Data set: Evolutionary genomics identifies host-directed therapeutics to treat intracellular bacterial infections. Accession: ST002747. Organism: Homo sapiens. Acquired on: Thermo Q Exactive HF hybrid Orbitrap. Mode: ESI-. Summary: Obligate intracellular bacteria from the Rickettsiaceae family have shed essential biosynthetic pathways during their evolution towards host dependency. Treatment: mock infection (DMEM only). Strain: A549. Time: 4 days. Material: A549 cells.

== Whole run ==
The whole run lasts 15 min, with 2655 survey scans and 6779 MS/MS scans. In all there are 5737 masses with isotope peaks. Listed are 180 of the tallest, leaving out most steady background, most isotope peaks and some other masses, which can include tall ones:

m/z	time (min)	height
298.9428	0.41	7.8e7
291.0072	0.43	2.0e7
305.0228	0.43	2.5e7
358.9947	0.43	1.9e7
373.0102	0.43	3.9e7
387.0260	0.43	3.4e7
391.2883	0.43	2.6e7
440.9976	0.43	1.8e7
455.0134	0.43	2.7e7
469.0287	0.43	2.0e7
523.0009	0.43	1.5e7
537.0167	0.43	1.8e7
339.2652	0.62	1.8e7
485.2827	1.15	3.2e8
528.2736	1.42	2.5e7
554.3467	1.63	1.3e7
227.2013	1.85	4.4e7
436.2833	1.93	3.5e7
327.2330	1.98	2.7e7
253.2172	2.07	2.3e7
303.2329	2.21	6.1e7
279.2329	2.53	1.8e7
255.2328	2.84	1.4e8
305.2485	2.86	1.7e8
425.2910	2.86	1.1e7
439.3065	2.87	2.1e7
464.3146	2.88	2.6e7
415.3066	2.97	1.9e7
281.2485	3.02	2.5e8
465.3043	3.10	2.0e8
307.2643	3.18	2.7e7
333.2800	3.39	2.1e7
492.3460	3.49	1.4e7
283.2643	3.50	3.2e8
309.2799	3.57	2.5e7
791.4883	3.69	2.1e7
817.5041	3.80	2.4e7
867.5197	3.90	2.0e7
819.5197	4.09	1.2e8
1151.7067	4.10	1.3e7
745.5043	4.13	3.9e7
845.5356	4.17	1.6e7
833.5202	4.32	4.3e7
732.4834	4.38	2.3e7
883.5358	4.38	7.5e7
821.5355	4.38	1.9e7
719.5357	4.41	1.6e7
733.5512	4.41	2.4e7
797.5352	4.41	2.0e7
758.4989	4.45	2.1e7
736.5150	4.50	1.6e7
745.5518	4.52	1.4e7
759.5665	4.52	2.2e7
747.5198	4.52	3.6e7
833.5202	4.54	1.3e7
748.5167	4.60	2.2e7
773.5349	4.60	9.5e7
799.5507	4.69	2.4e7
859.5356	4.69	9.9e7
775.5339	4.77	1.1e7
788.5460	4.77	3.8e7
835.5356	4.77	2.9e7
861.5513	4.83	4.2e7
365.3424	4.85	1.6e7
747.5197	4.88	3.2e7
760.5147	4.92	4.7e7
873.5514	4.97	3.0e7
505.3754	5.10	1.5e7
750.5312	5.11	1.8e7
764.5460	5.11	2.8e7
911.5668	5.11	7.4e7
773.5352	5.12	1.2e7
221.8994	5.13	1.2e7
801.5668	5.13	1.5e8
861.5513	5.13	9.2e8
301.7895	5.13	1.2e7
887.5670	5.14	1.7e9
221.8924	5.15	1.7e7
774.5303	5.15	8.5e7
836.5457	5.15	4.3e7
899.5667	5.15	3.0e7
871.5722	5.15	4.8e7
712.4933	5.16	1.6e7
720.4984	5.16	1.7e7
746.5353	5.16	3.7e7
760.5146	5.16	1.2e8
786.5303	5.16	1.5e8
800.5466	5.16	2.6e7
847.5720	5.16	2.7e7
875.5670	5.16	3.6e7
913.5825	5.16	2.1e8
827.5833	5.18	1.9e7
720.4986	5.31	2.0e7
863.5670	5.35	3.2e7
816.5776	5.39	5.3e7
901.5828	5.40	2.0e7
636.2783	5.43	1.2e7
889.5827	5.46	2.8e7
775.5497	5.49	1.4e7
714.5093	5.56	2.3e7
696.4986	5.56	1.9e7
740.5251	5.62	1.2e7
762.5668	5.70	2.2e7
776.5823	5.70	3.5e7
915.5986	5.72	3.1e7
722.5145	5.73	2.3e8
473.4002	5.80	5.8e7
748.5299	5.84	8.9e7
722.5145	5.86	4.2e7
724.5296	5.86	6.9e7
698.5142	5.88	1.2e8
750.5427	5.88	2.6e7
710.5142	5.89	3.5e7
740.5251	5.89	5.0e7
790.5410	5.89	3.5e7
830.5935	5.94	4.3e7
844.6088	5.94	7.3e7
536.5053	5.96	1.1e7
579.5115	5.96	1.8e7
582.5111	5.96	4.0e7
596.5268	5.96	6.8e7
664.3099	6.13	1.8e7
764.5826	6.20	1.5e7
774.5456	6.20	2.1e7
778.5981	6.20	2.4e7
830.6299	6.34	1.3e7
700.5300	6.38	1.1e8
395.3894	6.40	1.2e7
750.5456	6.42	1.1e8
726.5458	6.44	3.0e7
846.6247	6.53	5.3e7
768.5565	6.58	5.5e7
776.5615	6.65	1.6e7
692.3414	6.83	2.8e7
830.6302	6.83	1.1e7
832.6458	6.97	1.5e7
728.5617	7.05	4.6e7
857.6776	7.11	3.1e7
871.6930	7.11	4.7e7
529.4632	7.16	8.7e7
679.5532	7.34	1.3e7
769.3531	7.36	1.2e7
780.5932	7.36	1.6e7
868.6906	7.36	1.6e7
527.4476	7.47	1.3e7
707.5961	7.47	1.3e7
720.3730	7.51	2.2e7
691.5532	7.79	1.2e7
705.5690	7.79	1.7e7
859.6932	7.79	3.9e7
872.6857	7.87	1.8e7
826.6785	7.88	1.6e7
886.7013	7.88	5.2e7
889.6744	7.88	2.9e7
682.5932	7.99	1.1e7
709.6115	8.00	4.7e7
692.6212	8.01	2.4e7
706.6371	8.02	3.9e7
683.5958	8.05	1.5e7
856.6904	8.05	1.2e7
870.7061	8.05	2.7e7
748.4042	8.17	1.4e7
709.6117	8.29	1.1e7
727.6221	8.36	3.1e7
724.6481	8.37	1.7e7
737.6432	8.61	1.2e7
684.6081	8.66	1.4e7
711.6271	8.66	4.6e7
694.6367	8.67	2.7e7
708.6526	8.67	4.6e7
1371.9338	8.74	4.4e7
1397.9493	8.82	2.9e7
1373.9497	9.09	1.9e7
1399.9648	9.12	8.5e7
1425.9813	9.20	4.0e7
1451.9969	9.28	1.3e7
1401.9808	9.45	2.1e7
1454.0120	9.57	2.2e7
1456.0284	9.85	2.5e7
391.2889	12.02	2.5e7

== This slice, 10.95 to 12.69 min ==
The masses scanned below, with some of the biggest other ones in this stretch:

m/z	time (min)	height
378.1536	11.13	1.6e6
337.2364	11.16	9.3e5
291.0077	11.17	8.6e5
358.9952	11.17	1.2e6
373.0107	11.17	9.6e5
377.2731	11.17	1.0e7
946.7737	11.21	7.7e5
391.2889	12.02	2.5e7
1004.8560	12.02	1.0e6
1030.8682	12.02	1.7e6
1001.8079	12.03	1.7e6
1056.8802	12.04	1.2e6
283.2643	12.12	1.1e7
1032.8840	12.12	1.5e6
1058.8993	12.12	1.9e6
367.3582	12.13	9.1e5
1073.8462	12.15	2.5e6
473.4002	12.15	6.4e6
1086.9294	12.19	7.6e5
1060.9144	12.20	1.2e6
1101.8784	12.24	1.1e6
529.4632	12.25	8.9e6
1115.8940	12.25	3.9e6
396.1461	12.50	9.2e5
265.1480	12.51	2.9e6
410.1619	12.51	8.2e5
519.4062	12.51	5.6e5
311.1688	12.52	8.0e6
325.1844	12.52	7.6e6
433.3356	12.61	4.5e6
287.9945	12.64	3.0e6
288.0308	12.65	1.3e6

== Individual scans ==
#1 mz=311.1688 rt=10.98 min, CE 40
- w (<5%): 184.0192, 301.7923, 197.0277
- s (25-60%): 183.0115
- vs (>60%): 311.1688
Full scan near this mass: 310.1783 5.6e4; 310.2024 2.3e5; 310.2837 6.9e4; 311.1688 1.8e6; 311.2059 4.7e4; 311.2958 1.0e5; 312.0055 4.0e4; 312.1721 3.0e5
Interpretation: Ion C17H27O3S-, likely [M-H]- of C17H28O3S; structure open. Confidence 0.99. Likely class: Benzene and substituted derivatives.
Annotated peaks: 311.1688 C17H27O3S- (precursor); 197.0277 C9H9O3S- (loss of C8H18); 183.0115 C8H7O3S- (loss of C9H20)
Candidates for C17H28O3S [M-H]-, with the chance of each: 4-undecan-3-ylbenzenesulfonic acid, CCCCCCCCC(CC)c1ccc(S(=O)(=O)O)cc1, p=0.13; 4-undecan-6-ylbenzenesulfonic acid, CCCCCC(CCCCC)c1ccc(S(=O)(=O)O)cc1, p=0.11; C11-LAS, CCCCCCC(CCCC)c1ccc(S(=O)(=O)O)cc1, p=0.07; 4-undecan-2-ylbenzenesulfonic acid, CCCCCCCCCC(C)c1ccc(S(=O)(=O)O)cc1, p=0.07; not listed, p=0.62

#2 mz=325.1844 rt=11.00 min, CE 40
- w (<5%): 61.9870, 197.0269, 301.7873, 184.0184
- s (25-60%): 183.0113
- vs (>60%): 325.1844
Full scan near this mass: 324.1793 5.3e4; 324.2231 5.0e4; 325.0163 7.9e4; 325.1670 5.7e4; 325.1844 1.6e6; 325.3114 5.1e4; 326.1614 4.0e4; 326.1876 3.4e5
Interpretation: The ion is C18H29O3S-. Confidence 1.00. Likely class: Benzene and substituted derivatives.
Annotated peaks: 325.1844 C18H29O3S- (precursor); 197.0269 C9H9O3S- (loss of C9H20); 183.0113 C8H7O3S- (loss of C10H22)

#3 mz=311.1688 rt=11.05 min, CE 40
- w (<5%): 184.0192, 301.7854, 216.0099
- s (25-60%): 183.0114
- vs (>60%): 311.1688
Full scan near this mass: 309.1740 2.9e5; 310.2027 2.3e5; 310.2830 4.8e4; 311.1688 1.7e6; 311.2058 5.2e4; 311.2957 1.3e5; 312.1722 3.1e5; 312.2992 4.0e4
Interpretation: Ion C17H27O3S-, likely [M-H]- of C17H28O3S; structure open. Confidence 0.98. Likely class: Benzene and substituted derivatives.
Annotated peaks: 311.1688 C17H27O3S- (precursor); 183.0114 C8H7O3S- (loss of C9H20)
Candidates for C17H28O3S [M-H]-, with the chance of each: 4-undecan-3-ylbenzenesulfonic acid, CCCCCCCCC(CC)c1ccc(S(=O)(=O)O)cc1, p=0.13; 4-undecan-6-ylbenzenesulfonic acid, CCCCCC(CCCCC)c1ccc(S(=O)(=O)O)cc1, p=0.11; C11-LAS, CCCCCCC(CCCC)c1ccc(S(=O)(=O)O)cc1, p=0.07; 4-undecan-2-ylbenzenesulfonic acid, CCCCCCCCCC(C)c1ccc(S(=O)(=O)O)cc1, p=0.07; not listed, p=0.62

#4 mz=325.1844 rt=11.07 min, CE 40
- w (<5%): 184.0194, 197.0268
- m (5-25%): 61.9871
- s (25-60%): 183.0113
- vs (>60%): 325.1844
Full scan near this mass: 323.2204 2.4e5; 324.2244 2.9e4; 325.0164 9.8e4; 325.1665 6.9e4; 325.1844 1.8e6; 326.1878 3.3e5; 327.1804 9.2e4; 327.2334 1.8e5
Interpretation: The ion is C18H29O3S-. Confidence 1.00. Likely class: Benzene and substituted derivatives.
Annotated peaks: 325.1844 C18H29O3S- (precursor); 197.0268 C9H9O3S- (loss of C9H20); 183.0113 C8H7O3S- (loss of C10H22)

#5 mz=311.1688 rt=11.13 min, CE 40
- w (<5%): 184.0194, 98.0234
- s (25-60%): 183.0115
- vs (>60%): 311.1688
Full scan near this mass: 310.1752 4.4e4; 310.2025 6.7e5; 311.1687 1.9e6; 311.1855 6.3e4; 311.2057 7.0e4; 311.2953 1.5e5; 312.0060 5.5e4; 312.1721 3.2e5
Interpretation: Ion C17H27O3S-, likely [M-H]- of C17H28O3S; structure open. Confidence 0.99. Likely class: Benzene and substituted derivatives.
Annotated peaks: 311.1688 C17H27O3S- (precursor); 183.0115 C8H7O3S- (loss of C9H20)
Candidates for C17H28O3S [M-H]-, with the chance of each: 4-undecan-3-ylbenzenesulfonic acid, CCCCCCCCC(CC)c1ccc(S(=O)(=O)O)cc1, p=0.13; 4-undecan-6-ylbenzenesulfonic acid, CCCCCC(CCCCC)c1ccc(S(=O)(=O)O)cc1, p=0.11; C11-LAS, CCCCCCC(CCCC)c1ccc(S(=O)(=O)O)cc1, p=0.07; 4-undecan-2-ylbenzenesulfonic acid, CCCCCCCCCC(C)c1ccc(S(=O)(=O)O)cc1, p=0.07; not listed, p=0.62

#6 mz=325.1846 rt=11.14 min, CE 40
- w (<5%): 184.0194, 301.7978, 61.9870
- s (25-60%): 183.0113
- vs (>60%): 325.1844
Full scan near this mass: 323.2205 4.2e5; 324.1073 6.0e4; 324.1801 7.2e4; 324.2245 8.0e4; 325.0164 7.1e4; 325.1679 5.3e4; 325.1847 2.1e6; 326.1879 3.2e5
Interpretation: Ion C18H29O3S-, likely [M-H]- of C18H30O3S; structure open. Confidence 0.97. Likely class: Benzene and substituted derivatives.
Annotated peaks: 325.1844 C18H29O3S- (precursor); 183.0113 C8H7O3S- (loss of C10H22)
Candidates for C18H30O3S [M-H]-, with the chance of each: 4-dodecan-3-ylbenzenesulfonic acid, CCCCCCCCCC(CC)c1ccc(S(=O)(=O)O)cc1, p=0.17; 4-dodecan-6-ylbenzenesulfonic acid, CCCCCCC(CCCCC)c1ccc(S(=O)(=O)O)cc1, p=0.12; 4-dodecan-2-ylbenzenesulfonic acid, CCCCCCCCCCC(C)c1ccc(S(=O)(=O)O)cc1, p=0.06; Dodecylbenzenesulfonic acid, CCCCCCCCCCCCc1ccc(S(=O)(=O)O)cc1, p=0.05; not listed, p=0.60

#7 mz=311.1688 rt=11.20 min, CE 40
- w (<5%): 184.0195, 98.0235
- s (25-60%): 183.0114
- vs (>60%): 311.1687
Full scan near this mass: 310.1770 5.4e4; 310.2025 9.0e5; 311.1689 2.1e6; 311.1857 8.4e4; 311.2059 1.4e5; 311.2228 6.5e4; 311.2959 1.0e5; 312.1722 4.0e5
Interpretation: Ion C17H27O3S-, likely [M-H]- of C17H28O3S; structure open. Confidence 0.99. Likely class: Benzene and substituted derivatives.
Annotated peaks: 311.1687 C17H27O3S- (precursor); 184.0195 C8H8O3S-•; 183.0114 C8H7O3S- (loss of C9H20)
Candidates for C17H28O3S [M-H]-, with the chance of each: 4-undecan-3-ylbenzenesulfonic acid, CCCCCCCCC(CC)c1ccc(S(=O)(=O)O)cc1, p=0.13; 4-undecan-6-ylbenzenesulfonic acid, CCCCCC(CCCCC)c1ccc(S(=O)(=O)O)cc1, p=0.11; C11-LAS, CCCCCCC(CCCC)c1ccc(S(=O)(=O)O)cc1, p=0.07; 4-undecan-2-ylbenzenesulfonic acid, CCCCCCCCCC(C)c1ccc(S(=O)(=O)O)cc1, p=0.07; not listed, p=0.62

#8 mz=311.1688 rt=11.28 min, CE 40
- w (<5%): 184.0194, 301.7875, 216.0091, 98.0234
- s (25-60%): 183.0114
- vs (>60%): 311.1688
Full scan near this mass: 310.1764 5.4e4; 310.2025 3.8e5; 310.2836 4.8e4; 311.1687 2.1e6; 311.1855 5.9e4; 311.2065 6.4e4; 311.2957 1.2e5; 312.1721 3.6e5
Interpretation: Ion C17H27O3S-, likely [M-H]- of C17H28O3S; structure open. Confidence 0.98. Likely class: Benzene and substituted derivatives.
Annotated peaks: 311.1688 C17H27O3S- (precursor); 183.0114 C8H7O3S- (loss of C9H20)
Candidates for C17H28O3S [M-H]-, with the chance of each: 4-undecan-3-ylbenzenesulfonic acid, CCCCCCCCC(CC)c1ccc(S(=O)(=O)O)cc1, p=0.13; 4-undecan-6-ylbenzenesulfonic acid, CCCCCC(CCCCC)c1ccc(S(=O)(=O)O)cc1, p=0.11; C11-LAS, CCCCCCC(CCCC)c1ccc(S(=O)(=O)O)cc1, p=0.07; 4-undecan-2-ylbenzenesulfonic acid, CCCCCCCCCC(C)c1ccc(S(=O)(=O)O)cc1, p=0.07; not listed, p=0.62

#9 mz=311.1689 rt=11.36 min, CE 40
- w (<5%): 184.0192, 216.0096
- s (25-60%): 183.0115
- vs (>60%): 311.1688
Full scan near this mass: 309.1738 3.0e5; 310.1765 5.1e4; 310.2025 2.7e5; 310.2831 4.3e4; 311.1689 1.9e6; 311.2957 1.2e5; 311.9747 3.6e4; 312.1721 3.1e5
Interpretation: Ion C17H27O3S-, likely [M-H]- of C17H28O3S; structure open. Confidence 0.99. Likely class: Benzene and substituted derivatives.
Annotated peaks: 311.1688 C17H27O3S- (precursor); 183.0115 C8H7O3S- (loss of C9H20)
Candidates for C17H28O3S [M-H]-, with the chance of each: 4-undecan-3-ylbenzenesulfonic acid, CCCCCCCCC(CC)c1ccc(S(=O)(=O)O)cc1, p=0.13; 4-undecan-6-ylbenzenesulfonic acid, CCCCCC(CCCCC)c1ccc(S(=O)(=O)O)cc1, p=0.11; C11-LAS, CCCCCCC(CCCC)c1ccc(S(=O)(=O)O)cc1, p=0.07; 4-undecan-2-ylbenzenesulfonic acid, CCCCCCCCCC(C)c1ccc(S(=O)(=O)O)cc1, p=0.07; not listed, p=0.62

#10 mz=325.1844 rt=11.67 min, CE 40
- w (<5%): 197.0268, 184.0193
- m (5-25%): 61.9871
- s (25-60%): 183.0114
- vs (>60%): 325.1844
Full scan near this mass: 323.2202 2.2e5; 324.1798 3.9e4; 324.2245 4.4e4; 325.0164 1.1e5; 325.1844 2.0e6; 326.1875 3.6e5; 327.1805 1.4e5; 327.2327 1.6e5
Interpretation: The ion is C18H29O3S-. Confidence 1.00. Likely class: Benzene and substituted derivatives.
Annotated peaks: 325.1844 C18H29O3S- (precursor); 197.0268 C9H9O3S- (loss of C9H20); 183.0114 C8H7O3S- (loss of C10H22)

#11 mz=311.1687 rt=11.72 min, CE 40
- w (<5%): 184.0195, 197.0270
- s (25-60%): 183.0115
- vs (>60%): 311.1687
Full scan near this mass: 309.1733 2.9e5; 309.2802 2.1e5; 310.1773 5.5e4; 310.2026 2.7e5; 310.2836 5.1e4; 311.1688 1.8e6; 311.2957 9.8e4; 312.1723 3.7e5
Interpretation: Ion C17H27O3S-, likely [M-H]- of C17H28O3S; structure open. Confidence 0.98. Likely class: Benzene and substituted derivatives.
Annotated peaks: 311.1687 C17H27O3S- (precursor); 197.0270 C9H9O3S- (loss of C8H18); 183.0115 C8H7O3S- (loss of C9H20)
Candidates for C17H28O3S [M-H]-, with the chance of each: 4-undecan-3-ylbenzenesulfonic acid, CCCCCCCCC(CC)c1ccc(S(=O)(=O)O)cc1, p=0.13; 4-undecan-6-ylbenzenesulfonic acid, CCCCCC(CCCCC)c1ccc(S(=O)(=O)O)cc1, p=0.11; C11-LAS, CCCCCCC(CCCC)c1ccc(S(=O)(=O)O)cc1, p=0.07; 4-undecan-2-ylbenzenesulfonic acid, CCCCCCCCCC(C)c1ccc(S(=O)(=O)O)cc1, p=0.07; not listed, p=0.62

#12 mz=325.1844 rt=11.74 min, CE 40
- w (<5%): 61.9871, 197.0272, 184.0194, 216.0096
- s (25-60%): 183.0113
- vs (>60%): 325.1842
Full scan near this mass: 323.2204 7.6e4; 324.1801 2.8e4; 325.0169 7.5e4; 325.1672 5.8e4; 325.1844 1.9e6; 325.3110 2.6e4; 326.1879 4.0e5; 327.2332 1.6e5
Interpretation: The ion is C18H29O3S-. Confidence 1.00. Likely class: Benzene and substituted derivatives.
Annotated peaks: 325.1842 C18H29O3S- (precursor); 197.0272 C9H9O3S- (loss of C9H20); 183.0113 C8H7O3S- (loss of C10H22)

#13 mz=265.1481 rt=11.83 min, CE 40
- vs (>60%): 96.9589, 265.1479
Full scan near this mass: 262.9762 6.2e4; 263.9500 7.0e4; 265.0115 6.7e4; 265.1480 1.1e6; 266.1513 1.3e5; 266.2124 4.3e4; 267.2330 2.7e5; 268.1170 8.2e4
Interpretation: The ion is C12H25O4S-. This scan alone may not settle the call.

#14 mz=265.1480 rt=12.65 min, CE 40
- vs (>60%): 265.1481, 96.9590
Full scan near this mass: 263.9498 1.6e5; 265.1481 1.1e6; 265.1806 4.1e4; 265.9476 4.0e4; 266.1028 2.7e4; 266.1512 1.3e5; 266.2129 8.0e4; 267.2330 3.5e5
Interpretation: The ion is C12H25O4S-. This scan alone may not settle the call.

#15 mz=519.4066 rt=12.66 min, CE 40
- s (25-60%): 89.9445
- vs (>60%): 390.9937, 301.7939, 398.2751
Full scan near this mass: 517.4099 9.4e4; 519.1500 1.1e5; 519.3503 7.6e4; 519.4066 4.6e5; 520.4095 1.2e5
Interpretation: Tentative composition C32H55O5-. Much of the strong signal is not assigned to this ion.

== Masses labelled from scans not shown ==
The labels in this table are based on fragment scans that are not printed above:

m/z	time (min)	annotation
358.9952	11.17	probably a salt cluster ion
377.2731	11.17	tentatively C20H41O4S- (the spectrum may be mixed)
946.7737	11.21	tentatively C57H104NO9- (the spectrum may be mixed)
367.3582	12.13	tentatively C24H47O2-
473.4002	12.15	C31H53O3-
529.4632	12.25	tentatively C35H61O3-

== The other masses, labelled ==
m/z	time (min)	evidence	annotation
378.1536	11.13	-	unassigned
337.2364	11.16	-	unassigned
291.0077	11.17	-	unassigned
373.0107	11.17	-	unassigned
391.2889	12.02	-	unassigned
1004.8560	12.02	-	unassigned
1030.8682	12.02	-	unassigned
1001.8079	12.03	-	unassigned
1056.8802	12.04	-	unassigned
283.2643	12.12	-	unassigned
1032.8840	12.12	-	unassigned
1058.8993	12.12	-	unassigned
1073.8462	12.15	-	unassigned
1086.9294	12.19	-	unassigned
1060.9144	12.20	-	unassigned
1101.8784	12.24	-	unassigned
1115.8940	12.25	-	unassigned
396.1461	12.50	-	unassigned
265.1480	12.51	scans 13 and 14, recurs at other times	probably C12H25O4S- (perhaps background, or a peak's tail)
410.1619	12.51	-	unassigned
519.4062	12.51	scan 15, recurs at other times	tentatively C32H55O5- (the spectrum may be mixed) (perhaps background, or a peak's tail)
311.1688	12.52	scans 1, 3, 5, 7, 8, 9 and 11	probably C17H28O3S [M-H]-
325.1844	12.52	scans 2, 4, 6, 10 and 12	probably C18H30O3S [M-H]-
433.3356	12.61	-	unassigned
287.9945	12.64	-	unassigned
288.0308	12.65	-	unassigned